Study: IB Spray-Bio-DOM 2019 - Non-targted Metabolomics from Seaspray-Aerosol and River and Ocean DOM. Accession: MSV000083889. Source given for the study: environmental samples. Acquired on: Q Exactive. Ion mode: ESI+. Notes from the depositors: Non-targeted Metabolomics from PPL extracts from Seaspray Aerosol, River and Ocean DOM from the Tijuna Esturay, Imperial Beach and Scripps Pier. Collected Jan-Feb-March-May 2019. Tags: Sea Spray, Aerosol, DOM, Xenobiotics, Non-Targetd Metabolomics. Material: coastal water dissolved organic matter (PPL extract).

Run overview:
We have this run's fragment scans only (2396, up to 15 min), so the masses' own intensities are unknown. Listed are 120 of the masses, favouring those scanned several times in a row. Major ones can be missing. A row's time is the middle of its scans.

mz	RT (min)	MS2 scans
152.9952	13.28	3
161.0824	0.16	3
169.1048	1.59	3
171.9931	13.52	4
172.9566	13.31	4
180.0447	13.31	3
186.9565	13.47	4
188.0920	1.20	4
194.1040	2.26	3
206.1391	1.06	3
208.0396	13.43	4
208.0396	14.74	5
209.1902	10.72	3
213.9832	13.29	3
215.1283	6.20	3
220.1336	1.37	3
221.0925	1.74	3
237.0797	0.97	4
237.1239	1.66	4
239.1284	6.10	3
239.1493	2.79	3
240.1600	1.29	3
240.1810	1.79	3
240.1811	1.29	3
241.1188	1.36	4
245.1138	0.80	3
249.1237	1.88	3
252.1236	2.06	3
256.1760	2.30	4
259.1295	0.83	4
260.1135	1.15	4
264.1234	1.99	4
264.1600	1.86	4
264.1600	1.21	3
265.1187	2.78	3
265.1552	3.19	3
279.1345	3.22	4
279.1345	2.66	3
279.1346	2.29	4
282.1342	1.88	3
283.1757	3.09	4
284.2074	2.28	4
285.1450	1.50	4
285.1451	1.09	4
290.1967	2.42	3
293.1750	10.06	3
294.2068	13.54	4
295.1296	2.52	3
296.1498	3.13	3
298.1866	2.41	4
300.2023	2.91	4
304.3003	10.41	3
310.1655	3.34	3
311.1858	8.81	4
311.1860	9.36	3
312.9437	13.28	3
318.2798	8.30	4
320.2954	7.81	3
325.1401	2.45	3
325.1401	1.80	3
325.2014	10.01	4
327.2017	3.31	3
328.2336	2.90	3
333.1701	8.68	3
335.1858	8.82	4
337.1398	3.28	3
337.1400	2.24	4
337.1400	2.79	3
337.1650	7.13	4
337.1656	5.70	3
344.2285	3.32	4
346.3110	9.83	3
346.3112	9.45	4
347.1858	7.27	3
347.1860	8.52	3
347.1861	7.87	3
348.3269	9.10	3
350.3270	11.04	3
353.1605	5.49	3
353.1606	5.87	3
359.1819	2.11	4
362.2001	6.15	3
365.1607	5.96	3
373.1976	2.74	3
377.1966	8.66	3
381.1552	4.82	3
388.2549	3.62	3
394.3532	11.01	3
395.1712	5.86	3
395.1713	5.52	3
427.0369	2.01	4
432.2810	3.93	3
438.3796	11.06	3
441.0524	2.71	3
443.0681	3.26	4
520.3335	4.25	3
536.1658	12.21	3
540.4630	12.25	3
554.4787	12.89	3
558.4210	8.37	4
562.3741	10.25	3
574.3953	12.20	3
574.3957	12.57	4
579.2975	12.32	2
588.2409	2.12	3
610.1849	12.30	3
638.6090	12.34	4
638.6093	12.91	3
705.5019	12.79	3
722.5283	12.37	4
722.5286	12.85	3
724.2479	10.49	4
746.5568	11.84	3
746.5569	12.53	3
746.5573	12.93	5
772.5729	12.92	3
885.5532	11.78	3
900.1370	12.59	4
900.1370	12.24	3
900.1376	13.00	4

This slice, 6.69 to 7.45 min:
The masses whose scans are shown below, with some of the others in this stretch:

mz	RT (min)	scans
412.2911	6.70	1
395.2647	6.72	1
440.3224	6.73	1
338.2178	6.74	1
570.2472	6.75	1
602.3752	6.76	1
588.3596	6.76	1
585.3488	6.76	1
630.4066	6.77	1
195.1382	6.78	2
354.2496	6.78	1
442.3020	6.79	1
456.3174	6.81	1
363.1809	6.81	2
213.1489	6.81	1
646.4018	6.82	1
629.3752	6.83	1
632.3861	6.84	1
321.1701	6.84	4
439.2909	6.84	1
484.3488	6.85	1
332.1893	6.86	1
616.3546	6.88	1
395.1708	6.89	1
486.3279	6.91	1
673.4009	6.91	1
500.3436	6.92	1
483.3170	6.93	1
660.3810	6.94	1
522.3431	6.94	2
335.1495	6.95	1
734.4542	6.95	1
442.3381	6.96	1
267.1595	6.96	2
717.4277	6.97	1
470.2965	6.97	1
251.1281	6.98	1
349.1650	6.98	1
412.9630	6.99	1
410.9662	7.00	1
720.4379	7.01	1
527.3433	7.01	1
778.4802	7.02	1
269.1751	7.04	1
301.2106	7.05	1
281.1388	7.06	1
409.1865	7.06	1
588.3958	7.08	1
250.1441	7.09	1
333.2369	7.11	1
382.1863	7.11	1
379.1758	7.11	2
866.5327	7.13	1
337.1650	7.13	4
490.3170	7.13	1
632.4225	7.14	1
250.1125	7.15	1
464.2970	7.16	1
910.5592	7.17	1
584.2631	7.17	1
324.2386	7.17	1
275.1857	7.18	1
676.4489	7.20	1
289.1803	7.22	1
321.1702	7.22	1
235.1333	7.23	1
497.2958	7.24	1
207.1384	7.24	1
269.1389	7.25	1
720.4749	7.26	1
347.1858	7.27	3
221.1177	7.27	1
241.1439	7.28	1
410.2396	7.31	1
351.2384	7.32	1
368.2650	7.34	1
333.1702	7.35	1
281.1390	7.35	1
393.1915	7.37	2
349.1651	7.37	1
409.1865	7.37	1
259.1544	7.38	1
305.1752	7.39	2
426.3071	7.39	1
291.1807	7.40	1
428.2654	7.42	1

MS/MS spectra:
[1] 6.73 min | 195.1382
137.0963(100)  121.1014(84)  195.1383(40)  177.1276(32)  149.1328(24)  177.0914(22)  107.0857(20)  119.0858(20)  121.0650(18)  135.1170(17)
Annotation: Composition C12H19O2+; not identified further.
Annotated peaks:
  107.0857 C8H11+ (C4H8O2 lost)
  119.0858 C9H11+ (C3H8O2 lost)
  121.0650 C8H9O+ (C4H10O lost)
  121.1014 C9H13+ (C3H6O2 lost)
  135.1170 C10H15+ (C2H4O2 lost)
  137.0963 C9H13O+ (C3H6O lost)
  149.1328 C11H17+ (CH2O2 lost)
  177.1276 C12H17O+ (H2O lost)
  195.1383 precursor

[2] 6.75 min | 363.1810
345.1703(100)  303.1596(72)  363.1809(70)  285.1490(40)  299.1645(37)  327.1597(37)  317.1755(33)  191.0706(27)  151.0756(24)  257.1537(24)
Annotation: C20H27O6+; most likely C20H26O6 as [M+H]+. No structure assigned.
Annotated peaks:
  151.0756 C9H11O2+
  191.0706 C11H11O3+
  257.1537 C17H21O2+
  285.1490 C18H21O3+ (C2H6O3 lost)
  299.1645 C19H23O3+ (CH2O2 + H2O lost)
  303.1596 C18H23O4+ (C2H4O2 lost)
  317.1755 C19H25O4+ (CH2O2 lost)
  327.1597 C20H23O4+ (2 H2O lost)
  345.1703 C20H25O5+ (H2O lost)
  363.1809 precursor

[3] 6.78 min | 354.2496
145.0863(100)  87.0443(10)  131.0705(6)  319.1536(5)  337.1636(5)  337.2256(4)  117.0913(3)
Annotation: C16H36NO7+; most likely C16H32O7 as [M+NH4]+. No structure assigned.
Annotated peaks:
  87.0443 C4H7O2+
  131.0705 C6H11O3+
  145.0863 C7H13O3+

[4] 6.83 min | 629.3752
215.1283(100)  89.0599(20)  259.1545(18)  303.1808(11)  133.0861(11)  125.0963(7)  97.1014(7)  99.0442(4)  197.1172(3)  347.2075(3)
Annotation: C29H57O14+; most likely C29H56O14 as [M+H]+. No structure assigned.
Annotated peaks:
  89.0599 C4H9O2+
  97.1014 C7H13+
  125.0963 C8H13O+
  133.0861 C6H13O3+
  215.1283 C11H19O4+
  259.1545 C13H23O5+
  303.1808 C15H27O6+
Chance of each structure for C29H56O14 [M+H]+:
  O=C(O)CCCCCCCC(=O)OCCOCCOCCOCCOCCOCCOCCOCCOCCOCCO (in silico) (14%)
  O=C(CCCCCCCC(=O)OCCOCCOCCOCCOCCO)OCCOCCOCCOCCOCCO (in silico) (3%)
  O=C(CCCCCCCC(=O)OCCOCCOCCOCCOCCOCCO)OCCOCCOCCOCCO (in silico) (3%)
  other (80%)

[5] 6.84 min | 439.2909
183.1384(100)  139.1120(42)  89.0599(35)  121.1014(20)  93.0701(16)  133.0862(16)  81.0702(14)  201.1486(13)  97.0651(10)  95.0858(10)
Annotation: C21H43O9+; most likely C21H42O9 as [M+H]+. No structure assigned.
Annotated peaks:
  81.0702 C6H9+
  89.0599 C4H9O2+
  93.0701 C7H9+
  95.0858 C7H11+
  97.0651 C6H9O+
  121.1014 C9H13+
  133.0862 C6H13O3+
  139.1120 C9H15O+
  183.1384 C11H19O2+
  201.1486 C11H21O3+
Chance of each structure for C21H42O9 [M+H]+:
  O=C(CCCCCCCCO)OCCOCCOCCOCCOCCOCCO (in silico) (17%)
  other (83%)

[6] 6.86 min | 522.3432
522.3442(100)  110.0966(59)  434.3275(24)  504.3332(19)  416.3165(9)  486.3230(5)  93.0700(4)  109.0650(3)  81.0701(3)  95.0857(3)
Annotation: Composition C29H48NO7+; not identified further.
Annotated peaks:
  81.0701 C6H9+
  93.0700 C7H9+
  95.0857 C7H11+
  109.0650 C7H9O+
  110.0966 C7H12N+
  416.3165 C26H42NO3+
  434.3275 C26H44NO4+ (C3H4O3 lost)
  486.3230 C29H44NO5+ (2 H2O lost)
  504.3332 C29H46NO6+ (H2O lost)
  522.3442 precursor

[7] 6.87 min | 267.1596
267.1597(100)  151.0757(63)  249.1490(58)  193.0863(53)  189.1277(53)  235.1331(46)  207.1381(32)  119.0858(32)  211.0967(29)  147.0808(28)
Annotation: Composition C15H23O4+; not identified further.
Annotated peaks:
  119.0858 C9H11+
  147.0808 C10H11O+
  151.0757 C9H11O2+
  189.1277 C13H17O+ (C2H6O3 lost)
  193.0863 C11H13O3+ (C4H10O lost)
  207.1381 C13H19O2+ (C2H4O2 lost)
  211.0967 C11H15O4+ (C4H8 lost)
  235.1331 C14H19O3+ (CH4O lost)
  249.1490 C15H21O3+ (H2O lost)
  267.1597 precursor

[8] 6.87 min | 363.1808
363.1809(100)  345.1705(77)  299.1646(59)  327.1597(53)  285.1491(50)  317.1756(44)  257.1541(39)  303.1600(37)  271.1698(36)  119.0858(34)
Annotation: C20H27O6+; most likely C20H26O6 as [M+H]+. No structure assigned.
Annotated peaks:
  119.0858 C9H11+
  257.1541 C17H21O2+
  271.1698 C18H23O2+ (C2H4O4 lost)
  285.1491 C18H21O3+ (C2H6O3 lost)
  299.1646 C19H23O3+ (CH2O2 + H2O lost)
  303.1600 C18H23O4+ (C2H4O2 lost)
  317.1756 C19H25O4+ (CH2O2 lost)
  327.1597 C20H23O4+ (2 H2O lost)
  345.1705 C20H25O5+ (H2O lost)
  363.1809 precursor

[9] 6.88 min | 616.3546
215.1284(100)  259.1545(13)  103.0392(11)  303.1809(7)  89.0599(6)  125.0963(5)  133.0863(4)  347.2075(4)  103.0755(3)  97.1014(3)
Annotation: C27H54NO14+; most likely C27H50O14 as [M+NH4]+. No structure assigned. Likely class: Carboxylic acids and derivatives.
Annotated peaks:
  89.0599 C4H9O2+
  103.0392 C4H7O3+
  125.0963 C8H13O+
  133.0863 C6H13O3+
  215.1284 C11H19O4+
  259.1545 C13H23O5+
  303.1809 C15H27O6+
  347.2075 C17H31O7+

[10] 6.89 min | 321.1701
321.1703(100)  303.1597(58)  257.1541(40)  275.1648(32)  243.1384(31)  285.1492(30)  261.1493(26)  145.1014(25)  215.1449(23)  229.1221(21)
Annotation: C18H25O5+; most likely C18H24O5 as [M+H]+. No structure assigned.
Annotated peaks:
  145.1014 C11H13+
  229.1221 C15H17O2+ (C3H8O3 lost)
  243.1384 C16H19O2+ (C2H6O3 lost)
  257.1541 C17H21O2+ (CH2O2 + H2O lost)
  261.1493 C16H21O3+ (C2H4O2 lost)
  275.1648 C17H23O3+ (CH2O2 lost)
  285.1492 C18H21O3+ (2 H2O lost)
  303.1597 C18H23O4+ (H2O lost)
  321.1703 precursor

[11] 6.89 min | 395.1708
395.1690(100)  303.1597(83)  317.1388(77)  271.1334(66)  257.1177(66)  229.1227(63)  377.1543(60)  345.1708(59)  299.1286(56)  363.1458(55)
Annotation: C20H27O8+; most likely C20H26O8 as [M+H]+. No structure assigned.
Annotated peaks:
  229.1227 C15H17O2+
  257.1177 C16H17O3+
  271.1334 C17H19O3+
  299.1286 C18H19O4+
  303.1597 C18H23O4+ (C2H4O4 lost)
  317.1388 C18H21O5+ (C2H6O3 lost)
  395.1690 precursor

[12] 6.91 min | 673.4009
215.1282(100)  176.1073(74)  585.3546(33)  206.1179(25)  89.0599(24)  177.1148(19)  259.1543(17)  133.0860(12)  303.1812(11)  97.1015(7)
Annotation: C31H61O15+; most likely C31H60O15 as [M+H]+. No structure assigned.
Annotated peaks:
  89.0599 C4H9O2+
  97.1015 C7H13+
  133.0860 C6H13O3+
  215.1282 C11H19O4+
  259.1543 C13H23O5+
  303.1812 C15H27O6+
Chance of each structure for C31H60O15 [M+H]+:
  O=C(O)CCCCCCCC(=O)OCCOCCOCCOCCOCCOCCOCCOCCOCCOCCOCCO (in silico) (18%)
  other (82%)

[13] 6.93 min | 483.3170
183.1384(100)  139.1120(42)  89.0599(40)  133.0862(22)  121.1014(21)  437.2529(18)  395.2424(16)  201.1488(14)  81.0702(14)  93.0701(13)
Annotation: C23H47O10+; most likely C23H46O10 as [M+H]+. No structure assigned.
Annotated peaks:
  81.0702 C6H9+
  89.0599 C4H9O2+
  93.0701 C7H9+
  121.1014 C9H13+
  133.0862 C6H13O3+
  139.1120 C9H15O+
  183.1384 C11H19O2+
  201.1488 C11H21O3+

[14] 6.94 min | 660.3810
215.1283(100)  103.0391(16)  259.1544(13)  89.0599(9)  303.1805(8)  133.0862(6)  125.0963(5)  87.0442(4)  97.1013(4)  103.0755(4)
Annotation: C29H58NO15+; most likely C29H54O15 as [M+NH4]+. No structure assigned.
Annotated peaks:
  87.0442 C4H7O2+
  89.0599 C4H9O2+
  97.1013 C7H13+
  103.0391 C4H7O3+
  125.0963 C8H13O+
  133.0862 C6H13O3+
  215.1283 C11H19O4+
  259.1544 C13H23O5+
  303.1805 C15H27O6+
Chance of each structure for C29H54O15 [M+NH4]+:
  O=C(O)CCCCCCCC(=O)OCCOCCOCCOCCOCCOCCOCCOCCOCCOCC(=O)O (in silico) (22%)
  other (78%)

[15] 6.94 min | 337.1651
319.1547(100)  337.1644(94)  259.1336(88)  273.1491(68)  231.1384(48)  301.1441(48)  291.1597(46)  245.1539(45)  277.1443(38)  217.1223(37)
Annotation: C18H25O6+; most likely C18H24O6 as [M+H]+. No structure assigned.
Annotated peaks:
  217.1223 C14H17O2+
  231.1384 C15H19O2+
  245.1539 C16H21O2+ (C2H4O4 lost)
  259.1336 C16H19O3+ (C2H6O3 lost)
  273.1491 C17H21O3+ (CH2O2 + H2O lost)
  277.1443 C16H21O4+ (C2H4O2 lost)
  291.1597 C17H23O4+ (CH2O2 lost)
  301.1441 C18H21O4+ (2 H2O lost)
  319.1547 C18H23O5+ (H2O lost)
  337.1644 precursor

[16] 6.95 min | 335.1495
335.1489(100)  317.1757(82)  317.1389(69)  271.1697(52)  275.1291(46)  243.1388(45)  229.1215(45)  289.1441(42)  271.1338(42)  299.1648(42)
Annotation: C18H23O6+; most likely C18H22O6 as [M+H]+. No structure assigned.
Annotated peaks:
  243.1388 C16H19O2+ (C2H4O4 lost)
  271.1338 C17H19O3+ (CH2O2 + H2O lost)
  275.1291 C16H19O4+ (C2H4O2 lost)
  289.1441 C17H21O4+ (CH2O2 lost)
  317.1389 C18H21O5+ (H2O lost)
  335.1489 precursor

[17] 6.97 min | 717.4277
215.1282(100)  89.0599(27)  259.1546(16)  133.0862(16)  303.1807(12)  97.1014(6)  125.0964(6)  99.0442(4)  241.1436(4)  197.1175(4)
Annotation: Composition C33H65O16+; not identified further.
Annotated peaks:
  89.0599 C4H9O2+
  97.1014 C7H13+
  99.0442 C5H7O2+
  125.0964 C8H13O+
  133.0862 C6H13O3+
  197.1175 C11H17O3+
  215.1282 C11H19O4+
  241.1436 C13H21O4+
  259.1546 C13H23O5+
  303.1807 C15H27O6+

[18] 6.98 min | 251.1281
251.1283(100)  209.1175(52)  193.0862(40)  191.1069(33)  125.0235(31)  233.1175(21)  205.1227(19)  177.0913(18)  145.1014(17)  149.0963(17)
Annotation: Composition C14H19O4+; not identified further.
Annotated peaks:
  125.0235 C6H5O3+
  145.1014 C11H13+
  149.0963 C10H13O+
  177.0913 C11H13O2+ (C3H6O2 lost)
  191.1069 C12H15O2+ (C2H4O2 lost)
  193.0862 C11H13O3+ (C3H6O lost)
  205.1227 C13H17O2+ (CH2O2 lost)
  209.1175 C12H17O3+ (C2H2O lost)
  233.1175 C14H17O3+ (H2O lost)
  251.1283 precursor

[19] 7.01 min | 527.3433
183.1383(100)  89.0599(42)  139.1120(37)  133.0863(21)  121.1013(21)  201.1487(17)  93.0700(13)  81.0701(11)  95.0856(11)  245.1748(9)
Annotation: C25H51O11+; most likely C25H50O11 as [M+H]+. No structure assigned. Likely class: Fatty Acyls.
Annotated peaks:
  81.0701 C6H9+
  89.0599 C4H9O2+
  93.0700 C7H9+
  95.0856 C7H11+
  121.1013 C9H13+
  133.0863 C6H13O3+
  139.1120 C9H15O+
  183.1383 C11H19O2+
  201.1487 C11H21O3+
  245.1748 C13H25O4+

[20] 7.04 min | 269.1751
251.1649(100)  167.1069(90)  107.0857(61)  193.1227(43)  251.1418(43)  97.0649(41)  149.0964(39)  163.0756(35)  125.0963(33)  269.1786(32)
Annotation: Composition C15H25O4+; not identified further.
Annotated peaks:
  97.0649 C6H9O+
  107.0857 C8H11+
  125.0963 C8H13O+
  149.0964 C10H13O+
  167.1069 C10H15O2+
  193.1227 C12H17O2+ (C3H8O2 lost)
  251.1649 C15H23O3+ (H2O lost)

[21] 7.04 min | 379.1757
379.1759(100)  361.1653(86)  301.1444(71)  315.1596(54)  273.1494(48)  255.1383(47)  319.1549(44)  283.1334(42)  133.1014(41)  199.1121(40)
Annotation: C20H27O7+; most likely C20H26O7 as [M+H]+. No structure assigned.
Annotated peaks:
  133.1014 C10H13+
  199.1121 C14H15O+
  255.1383 C17H19O2+
  273.1494 C17H21O3+
  283.1334 C18H19O3+
  301.1444 C18H21O4+ (C2H6O3 lost)
  315.1596 C19H23O4+ (CH2O2 + H2O lost)
  319.1549 C18H23O5+ (C2H4O2 lost)
  361.1653 C20H25O6+ (H2O lost)
  379.1759 precursor

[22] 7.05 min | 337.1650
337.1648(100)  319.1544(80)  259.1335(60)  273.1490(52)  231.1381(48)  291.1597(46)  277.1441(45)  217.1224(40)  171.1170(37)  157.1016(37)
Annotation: C18H25O6+; most likely C18H24O6 as [M+H]+. No structure assigned.
Annotated peaks:
  157.1016 C12H13+
  171.1170 C13H15+
  217.1224 C14H17O2+
  231.1381 C15H19O2+
  259.1335 C16H19O3+ (C2H6O3 lost)
  273.1490 C17H21O3+ (CH2O2 + H2O lost)
  277.1441 C16H21O4+ (C2H4O2 lost)
  291.1597 C17H23O4+ (CH2O2 lost)
  319.1544 C18H23O5+ (H2O lost)
  337.1648 precursor

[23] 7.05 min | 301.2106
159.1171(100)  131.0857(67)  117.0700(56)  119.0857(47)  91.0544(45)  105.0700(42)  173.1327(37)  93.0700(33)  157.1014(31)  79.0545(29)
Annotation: Small ions: 93.0700 C7H9+, 91.0544 C7H7+, 79.0545 C6H7+. Possible markers: 91.0544 (benzyl or tropylium).

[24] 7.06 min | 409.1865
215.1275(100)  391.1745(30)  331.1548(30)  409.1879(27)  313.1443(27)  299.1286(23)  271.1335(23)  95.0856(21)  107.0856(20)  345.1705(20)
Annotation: C21H29O8+; most likely C21H28O8 as [M+H]+. No structure assigned.
Annotated peaks:
  95.0856 C7H11+
  107.0856 C8H11+
  215.1275 C11H19O4+
  271.1335 C17H19O3+
  299.1286 C18H19O4+
  313.1443 C19H21O4+
  331.1548 C19H23O5+ (C2H6O3 lost)
  345.1705 C20H25O5+ (CH2O2 + H2O lost)
  409.1879 precursor

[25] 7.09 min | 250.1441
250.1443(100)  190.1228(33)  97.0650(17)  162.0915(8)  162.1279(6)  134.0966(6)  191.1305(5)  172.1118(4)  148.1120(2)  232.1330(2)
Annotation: Composition C14H20NO3+; not identified further.
Annotated peaks:
  97.0650 C6H9O+
  134.0966 C9H12N+
  148.1120 C10H14N+
  162.0915 C10H12NO+ (C4H8O2 lost)
  162.1279 C11H16N+ (C3H4O3 lost)
  172.1118 C12H14N+ (C2H6O3 lost)
  190.1228 C12H16NO+ (C2H4O2 lost)
  191.1305 C12H17NO+•
  232.1330 C14H18NO2+ (H2O lost)
  250.1443 precursor

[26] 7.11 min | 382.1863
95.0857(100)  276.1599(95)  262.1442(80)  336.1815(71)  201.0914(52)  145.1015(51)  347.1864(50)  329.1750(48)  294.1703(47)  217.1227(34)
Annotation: Composition C19H28NO7+; not identified further.
Annotated peaks:
  95.0857 C7H11+
  145.1015 C11H13+
  201.0914 C13H13O2+
  217.1227 C14H17O2+
  262.1442 C15H20NO3+
  276.1599 C16H22NO3+
  294.1703 C16H24NO4+ (C3H4O3 lost)
  336.1815 C18H26NO5+ (CH2O2 lost)

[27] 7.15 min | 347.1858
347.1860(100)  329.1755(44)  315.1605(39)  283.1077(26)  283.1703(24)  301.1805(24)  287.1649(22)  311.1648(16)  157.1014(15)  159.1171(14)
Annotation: Composition C20H27O5+; not identified further.
Annotated peaks:
  157.1014 C12H13+
  159.1171 C12H15+
  283.1703 C19H23O2+ (CH2O2 + H2O lost)
  287.1649 C18H23O3+ (C2H4O2 lost)
  301.1805 C19H25O3+ (CH2O2 lost)
  311.1648 C20H23O3+ (2 H2O lost)
  315.1605 C19H23O4+ (CH4O lost)
  329.1755 C20H25O4+ (H2O lost)
  347.1860 precursor

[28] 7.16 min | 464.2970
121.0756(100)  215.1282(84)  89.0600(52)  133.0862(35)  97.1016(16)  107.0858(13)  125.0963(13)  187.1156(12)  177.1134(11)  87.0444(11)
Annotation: Small ions: 133.0862 C6H13O3+, 125.0963 C8H13O+, 107.0858 C8H11+, 97.1016 C7H13+, 89.0600 C4H9O2+, 87.0444 C4H7O2+. Possible markers: 133.0862 (polyethylene glycol unit), 89.0600 (polyethylene glycol unit).

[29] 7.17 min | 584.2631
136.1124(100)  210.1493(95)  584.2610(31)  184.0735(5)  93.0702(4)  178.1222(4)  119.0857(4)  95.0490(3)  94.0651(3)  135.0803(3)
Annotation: Small ions: 136.1124 C9H14N+. Candidate ion formulas, none certain: C33H39NNaO7+, score 0.10.

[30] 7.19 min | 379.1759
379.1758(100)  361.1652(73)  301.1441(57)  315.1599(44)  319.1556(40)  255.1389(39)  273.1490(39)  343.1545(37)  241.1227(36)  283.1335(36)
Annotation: C20H27O7+; most likely C20H26O7 as [M+H]+. No structure assigned.
Annotated peaks:
  241.1227 C16H17O2+
  255.1389 C17H19O2+
  273.1490 C17H21O3+
  283.1335 C18H19O3+
  301.1441 C18H21O4+ (C2H6O3 lost)
  315.1599 C19H23O4+ (CH2O2 + H2O lost)
  319.1556 C18H23O5+ (C2H4O2 lost)
  343.1545 C20H23O5+ (2 H2O lost)
  361.1652 C20H25O6+ (H2O lost)
  379.1758 precursor
Chance of each structure for C20H26O7 [M+H]+:
  COC(=O)CC1OC(=O)C=C2C3(C)CCCC(C)(C(C)=O)C3C(O)C3OC213 (19%)
  COC(=O)C1C2C3(CC(O)C(O)C2(C)C(=O)O3)C2CCC3(C)CC12CC3=O (4%)
  other (77%)

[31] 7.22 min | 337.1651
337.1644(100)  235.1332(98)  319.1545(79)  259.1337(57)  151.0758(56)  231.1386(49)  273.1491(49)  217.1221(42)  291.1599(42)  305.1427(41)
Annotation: Composition C18H25O6+; not identified further.
Annotated peaks:
  151.0758 C9H11O2+
  217.1221 C14H17O2+
  231.1386 C15H19O2+
  235.1332 C14H19O3+
  259.1337 C16H19O3+ (C2H6O3 lost)
  273.1491 C17H21O3+ (CH2O2 + H2O lost)
  291.1599 C17H23O4+ (CH2O2 lost)
  319.1545 C18H23O5+ (H2O lost)
  337.1644 precursor

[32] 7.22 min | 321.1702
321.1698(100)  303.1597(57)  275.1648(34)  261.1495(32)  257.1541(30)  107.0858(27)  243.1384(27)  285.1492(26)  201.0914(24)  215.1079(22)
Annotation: Composition C18H25O5+; not identified further.
Annotated peaks:
  107.0858 C8H11+
  201.0914 C13H13O2+
  215.1079 C14H15O2+
  243.1384 C16H19O2+ (C2H6O3 lost)
  257.1541 C17H21O2+ (CH2O2 + H2O lost)
  261.1495 C16H21O3+ (C2H4O2 lost)
  275.1648 C17H23O3+ (CH2O2 lost)
  285.1492 C18H21O3+ (2 H2O lost)
  303.1597 C18H23O4+ (H2O lost)
  321.1698 precursor

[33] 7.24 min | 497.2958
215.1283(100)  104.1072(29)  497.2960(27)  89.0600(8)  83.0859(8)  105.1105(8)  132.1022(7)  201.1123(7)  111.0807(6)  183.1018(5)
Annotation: Small ions: 132.1022 C6H14NO2+, 111.0807 C7H11O+, 104.1072 C5H14NO+, 89.0600 C4H9O2+, 83.0859 C6H11+. Possible markers: 104.1072 (choline).

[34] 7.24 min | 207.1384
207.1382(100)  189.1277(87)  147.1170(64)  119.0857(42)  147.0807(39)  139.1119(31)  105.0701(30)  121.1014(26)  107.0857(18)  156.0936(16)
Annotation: Composition C13H19O2+; not identified further.
Annotated peaks:
  105.0701 C8H9+
  107.0857 C8H11+
  119.0857 C9H11+ (C4H8O2 lost)
  121.1014 C9H13+ (C4H6O2 lost)
  139.1119 C9H15O+ (C4H4O lost)
  147.0807 C10H11O+ (C3H8O lost)
  147.1170 C11H15+ (C2H4O2 lost)
  156.0936 C12H12+•
  189.1277 C13H17O+ (H2O lost)
  207.1382 precursor

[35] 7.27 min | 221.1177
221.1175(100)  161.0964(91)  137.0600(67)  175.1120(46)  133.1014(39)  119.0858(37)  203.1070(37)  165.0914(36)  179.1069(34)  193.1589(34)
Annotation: Composition C13H17O3+; not identified further.
Annotated peaks:
  119.0858 C9H11+
  133.1014 C10H13+ (C3H4O3 lost)
  137.0600 C8H9O2+ (C5H8O lost)
  161.0964 C11H13O+ (C2H4O2 lost)
  165.0914 C10H13O2+ (C3H4O lost)
  175.1120 C12H15O+ (CH2O2 lost)
  179.1069 C11H15O2+ (C2H2O lost)
  203.1070 C13H15O2+ (H2O lost)
  221.1175 precursor

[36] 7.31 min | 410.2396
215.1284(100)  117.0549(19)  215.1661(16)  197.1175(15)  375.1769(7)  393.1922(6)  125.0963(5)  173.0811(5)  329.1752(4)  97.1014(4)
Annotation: C18H36NO9+; most likely C18H32O9 as [M+NH4]+. No structure assigned.
Annotated peaks:
  97.1014 C7H13+
  117.0549 C5H9O3+
  125.0963 C8H13O+
  173.0811 C8H13O4+
  197.1175 C11H17O3+
  215.1284 C11H19O4+

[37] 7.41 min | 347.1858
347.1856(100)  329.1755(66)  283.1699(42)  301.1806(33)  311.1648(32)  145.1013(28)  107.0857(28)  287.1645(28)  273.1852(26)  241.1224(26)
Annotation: Composition C20H27O5+; not identified further.
Annotated peaks:
  107.0857 C8H11+
  145.1013 C11H13+
  241.1224 C16H17O2+
  273.1852 C18H25O2+ (C2H2O3 lost)
  283.1699 C19H23O2+ (CH2O2 + H2O lost)
  287.1645 C18H23O3+ (C2H4O2 lost)
  301.1806 C19H25O3+ (CH2O2 lost)
  311.1648 C20H23O3+ (2 H2O lost)
  329.1755 C20H25O4+ (H2O lost)
  347.1856 precursor

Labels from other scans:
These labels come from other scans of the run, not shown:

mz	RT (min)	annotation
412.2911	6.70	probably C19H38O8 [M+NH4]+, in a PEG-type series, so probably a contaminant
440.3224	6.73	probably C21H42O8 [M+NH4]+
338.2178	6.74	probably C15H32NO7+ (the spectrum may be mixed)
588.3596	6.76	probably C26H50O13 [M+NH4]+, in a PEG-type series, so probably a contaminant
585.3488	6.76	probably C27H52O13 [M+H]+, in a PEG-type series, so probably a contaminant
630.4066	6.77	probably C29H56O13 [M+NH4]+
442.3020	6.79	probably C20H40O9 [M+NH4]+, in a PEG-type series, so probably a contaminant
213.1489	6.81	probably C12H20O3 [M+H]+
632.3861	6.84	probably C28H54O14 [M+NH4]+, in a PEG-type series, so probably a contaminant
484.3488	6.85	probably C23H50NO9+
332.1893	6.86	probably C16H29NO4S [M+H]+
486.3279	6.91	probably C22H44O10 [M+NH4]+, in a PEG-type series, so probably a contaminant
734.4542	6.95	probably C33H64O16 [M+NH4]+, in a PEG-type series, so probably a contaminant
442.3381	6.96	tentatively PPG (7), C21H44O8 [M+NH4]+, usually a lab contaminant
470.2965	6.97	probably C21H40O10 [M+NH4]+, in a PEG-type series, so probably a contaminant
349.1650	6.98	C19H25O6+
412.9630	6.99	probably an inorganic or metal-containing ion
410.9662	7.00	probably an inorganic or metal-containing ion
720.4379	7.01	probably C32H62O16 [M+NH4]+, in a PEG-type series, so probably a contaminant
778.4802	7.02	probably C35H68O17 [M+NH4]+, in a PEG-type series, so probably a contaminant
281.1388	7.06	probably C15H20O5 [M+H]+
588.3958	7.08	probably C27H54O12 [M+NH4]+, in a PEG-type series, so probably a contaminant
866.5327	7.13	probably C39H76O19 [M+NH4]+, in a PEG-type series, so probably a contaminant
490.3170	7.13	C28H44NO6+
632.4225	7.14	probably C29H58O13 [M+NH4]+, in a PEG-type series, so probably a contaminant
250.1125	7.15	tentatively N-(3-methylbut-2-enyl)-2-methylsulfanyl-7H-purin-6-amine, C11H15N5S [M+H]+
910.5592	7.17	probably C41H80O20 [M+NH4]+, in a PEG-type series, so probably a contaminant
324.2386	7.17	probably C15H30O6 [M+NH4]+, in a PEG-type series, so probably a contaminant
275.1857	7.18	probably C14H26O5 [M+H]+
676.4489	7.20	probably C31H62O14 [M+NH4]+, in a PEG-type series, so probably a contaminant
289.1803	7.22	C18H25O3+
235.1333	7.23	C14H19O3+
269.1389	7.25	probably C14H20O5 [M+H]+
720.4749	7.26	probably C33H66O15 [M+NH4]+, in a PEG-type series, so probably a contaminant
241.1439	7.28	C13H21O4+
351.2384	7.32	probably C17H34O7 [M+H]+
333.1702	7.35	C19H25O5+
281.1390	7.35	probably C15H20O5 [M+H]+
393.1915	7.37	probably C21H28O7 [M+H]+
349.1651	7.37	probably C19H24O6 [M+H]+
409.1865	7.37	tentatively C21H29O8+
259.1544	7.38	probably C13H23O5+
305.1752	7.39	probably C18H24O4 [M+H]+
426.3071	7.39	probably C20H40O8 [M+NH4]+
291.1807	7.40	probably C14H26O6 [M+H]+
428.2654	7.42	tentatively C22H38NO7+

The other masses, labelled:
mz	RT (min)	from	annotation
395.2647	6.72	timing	probably [M+H]+ of the molecule that gives 412.2911 (C19H38O8), in a PEG-type series, so probably a contaminant
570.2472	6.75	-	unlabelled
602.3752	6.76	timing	probably [M+NH4]+ of the molecule that gives 585.3488 (C27H52O13), in a PEG-type series, so probably a contaminant
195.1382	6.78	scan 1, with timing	probably [M+H-H2O]+ of the molecule that gives 213.1489 (C12H20O3)
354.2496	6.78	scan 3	probably C16H32O7 [M+NH4]+, in a PEG-type series, so probably a contaminant
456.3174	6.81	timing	probably [M+NH4]+ of the molecule that gives 439.2909 (C21H42O9), in a PEG-type series, so probably a contaminant
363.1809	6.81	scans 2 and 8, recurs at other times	probably C20H26O6 [M+H]+ (perhaps background, or a peak's tail)
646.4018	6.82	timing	probably [M+NH4]+ of the molecule that gives 629.3752 (C29H56O14), in a PEG-type series, so probably a contaminant
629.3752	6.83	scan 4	probably C29H56O14 [M+H]+, in a PEG-type series, so probably a contaminant
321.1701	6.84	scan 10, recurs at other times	probably C18H24O5 [M+H]+ (perhaps background, or a peak's tail)
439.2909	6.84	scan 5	probably C21H42O9 [M+H]+, in a PEG-type series, so probably a contaminant
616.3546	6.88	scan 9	probably C27H50O14 [M+NH4]+
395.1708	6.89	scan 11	probably C20H26O8 [M+H]+
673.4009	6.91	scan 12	probably C31H60O15 [M+H]+, in a PEG-type series, so probably a contaminant
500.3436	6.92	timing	probably [M+NH4]+ of the molecule that gives 483.3170 (C23H46O10), in a PEG-type series, so probably a contaminant
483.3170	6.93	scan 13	probably C23H46O10 [M+H]+, in a PEG-type series, so probably a contaminant
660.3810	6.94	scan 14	probably C29H54O15 [M+NH4]+
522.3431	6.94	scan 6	C29H48NO7+
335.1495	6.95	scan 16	probably C18H22O6 [M+H]+
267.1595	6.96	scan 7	C15H23O4+
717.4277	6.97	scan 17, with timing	probably [M+H]+ of the molecule that gives 734.4542 (C33H64O16), in a PEG-type series, so probably a contaminant
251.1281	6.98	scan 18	C14H19O4+
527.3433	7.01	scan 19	probably C25H50O11 [M+H]+, in a PEG-type series, so probably a contaminant
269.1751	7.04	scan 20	C15H25O4+
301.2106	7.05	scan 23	unlabelled
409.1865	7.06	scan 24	probably C21H28O8 [M+H]+
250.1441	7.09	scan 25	C14H20NO3+
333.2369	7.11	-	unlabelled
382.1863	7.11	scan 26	C19H28NO7+
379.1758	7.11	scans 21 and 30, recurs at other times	probably C20H26O7 [M+H]+ (perhaps background, or a peak's tail)
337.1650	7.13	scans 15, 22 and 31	probably C18H24O6 [M+H]+
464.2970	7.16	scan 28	unlabelled
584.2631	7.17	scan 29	unlabelled
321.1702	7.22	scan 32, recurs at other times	C18H25O5+ (perhaps background, or a peak's tail)
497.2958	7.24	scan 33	unlabelled
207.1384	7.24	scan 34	C13H19O2+
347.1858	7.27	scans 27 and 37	C20H27O5+
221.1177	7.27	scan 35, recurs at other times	C13H17O3+ (perhaps background, or a peak's tail)
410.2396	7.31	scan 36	probably C18H32O9 [M+NH4]+
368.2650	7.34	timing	probably [M+NH4]+ of the molecule that gives 351.2384 (C17H34O7)

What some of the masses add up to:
- At 6.70 min, 2 masses probably come from one molecule, C19H38O8, in a PEG-type series, so probably a contaminant: 412.2911 [M+NH4]+ and 395.2647 [M+H]+.
- At 6.76 min, 2 masses probably come from one molecule, C27H52O13, in a PEG-type series, so probably a contaminant: 585.3488 [M+H]+ and 602.3752 [M+NH4]+.
- At 6.81 min, 2 masses probably come from one molecule, C12H20O3: 213.1489 [M+H]+ and 195.1382 [M+H-H2O]+.
- At 6.83 min, 2 masses probably come from one molecule, C29H56O14, in a PEG-type series, so probably a contaminant: 629.3752 [M+H]+ and 646.4018 [M+NH4]+.
- At 6.84 min, 2 masses probably come from one molecule, C21H42O9, in a PEG-type series, so probably a contaminant: 439.2909 [M+H]+ and 456.3174 [M+NH4]+.
- At 6.93 min, 2 masses probably come from one molecule, C23H46O10, in a PEG-type series, so probably a contaminant: 483.3170 [M+H]+ and 500.3436 [M+NH4]+.
- At 6.95 min, 2 masses probably come from one molecule, C33H64O16, in a PEG-type series, so probably a contaminant: 734.4542 [M+NH4]+ and 717.4277 [M+H]+.
- At 7.32 min, 2 masses probably come from one molecule, C17H34O7: 351.2384 [M+H]+ and 368.2650 [M+NH4]+.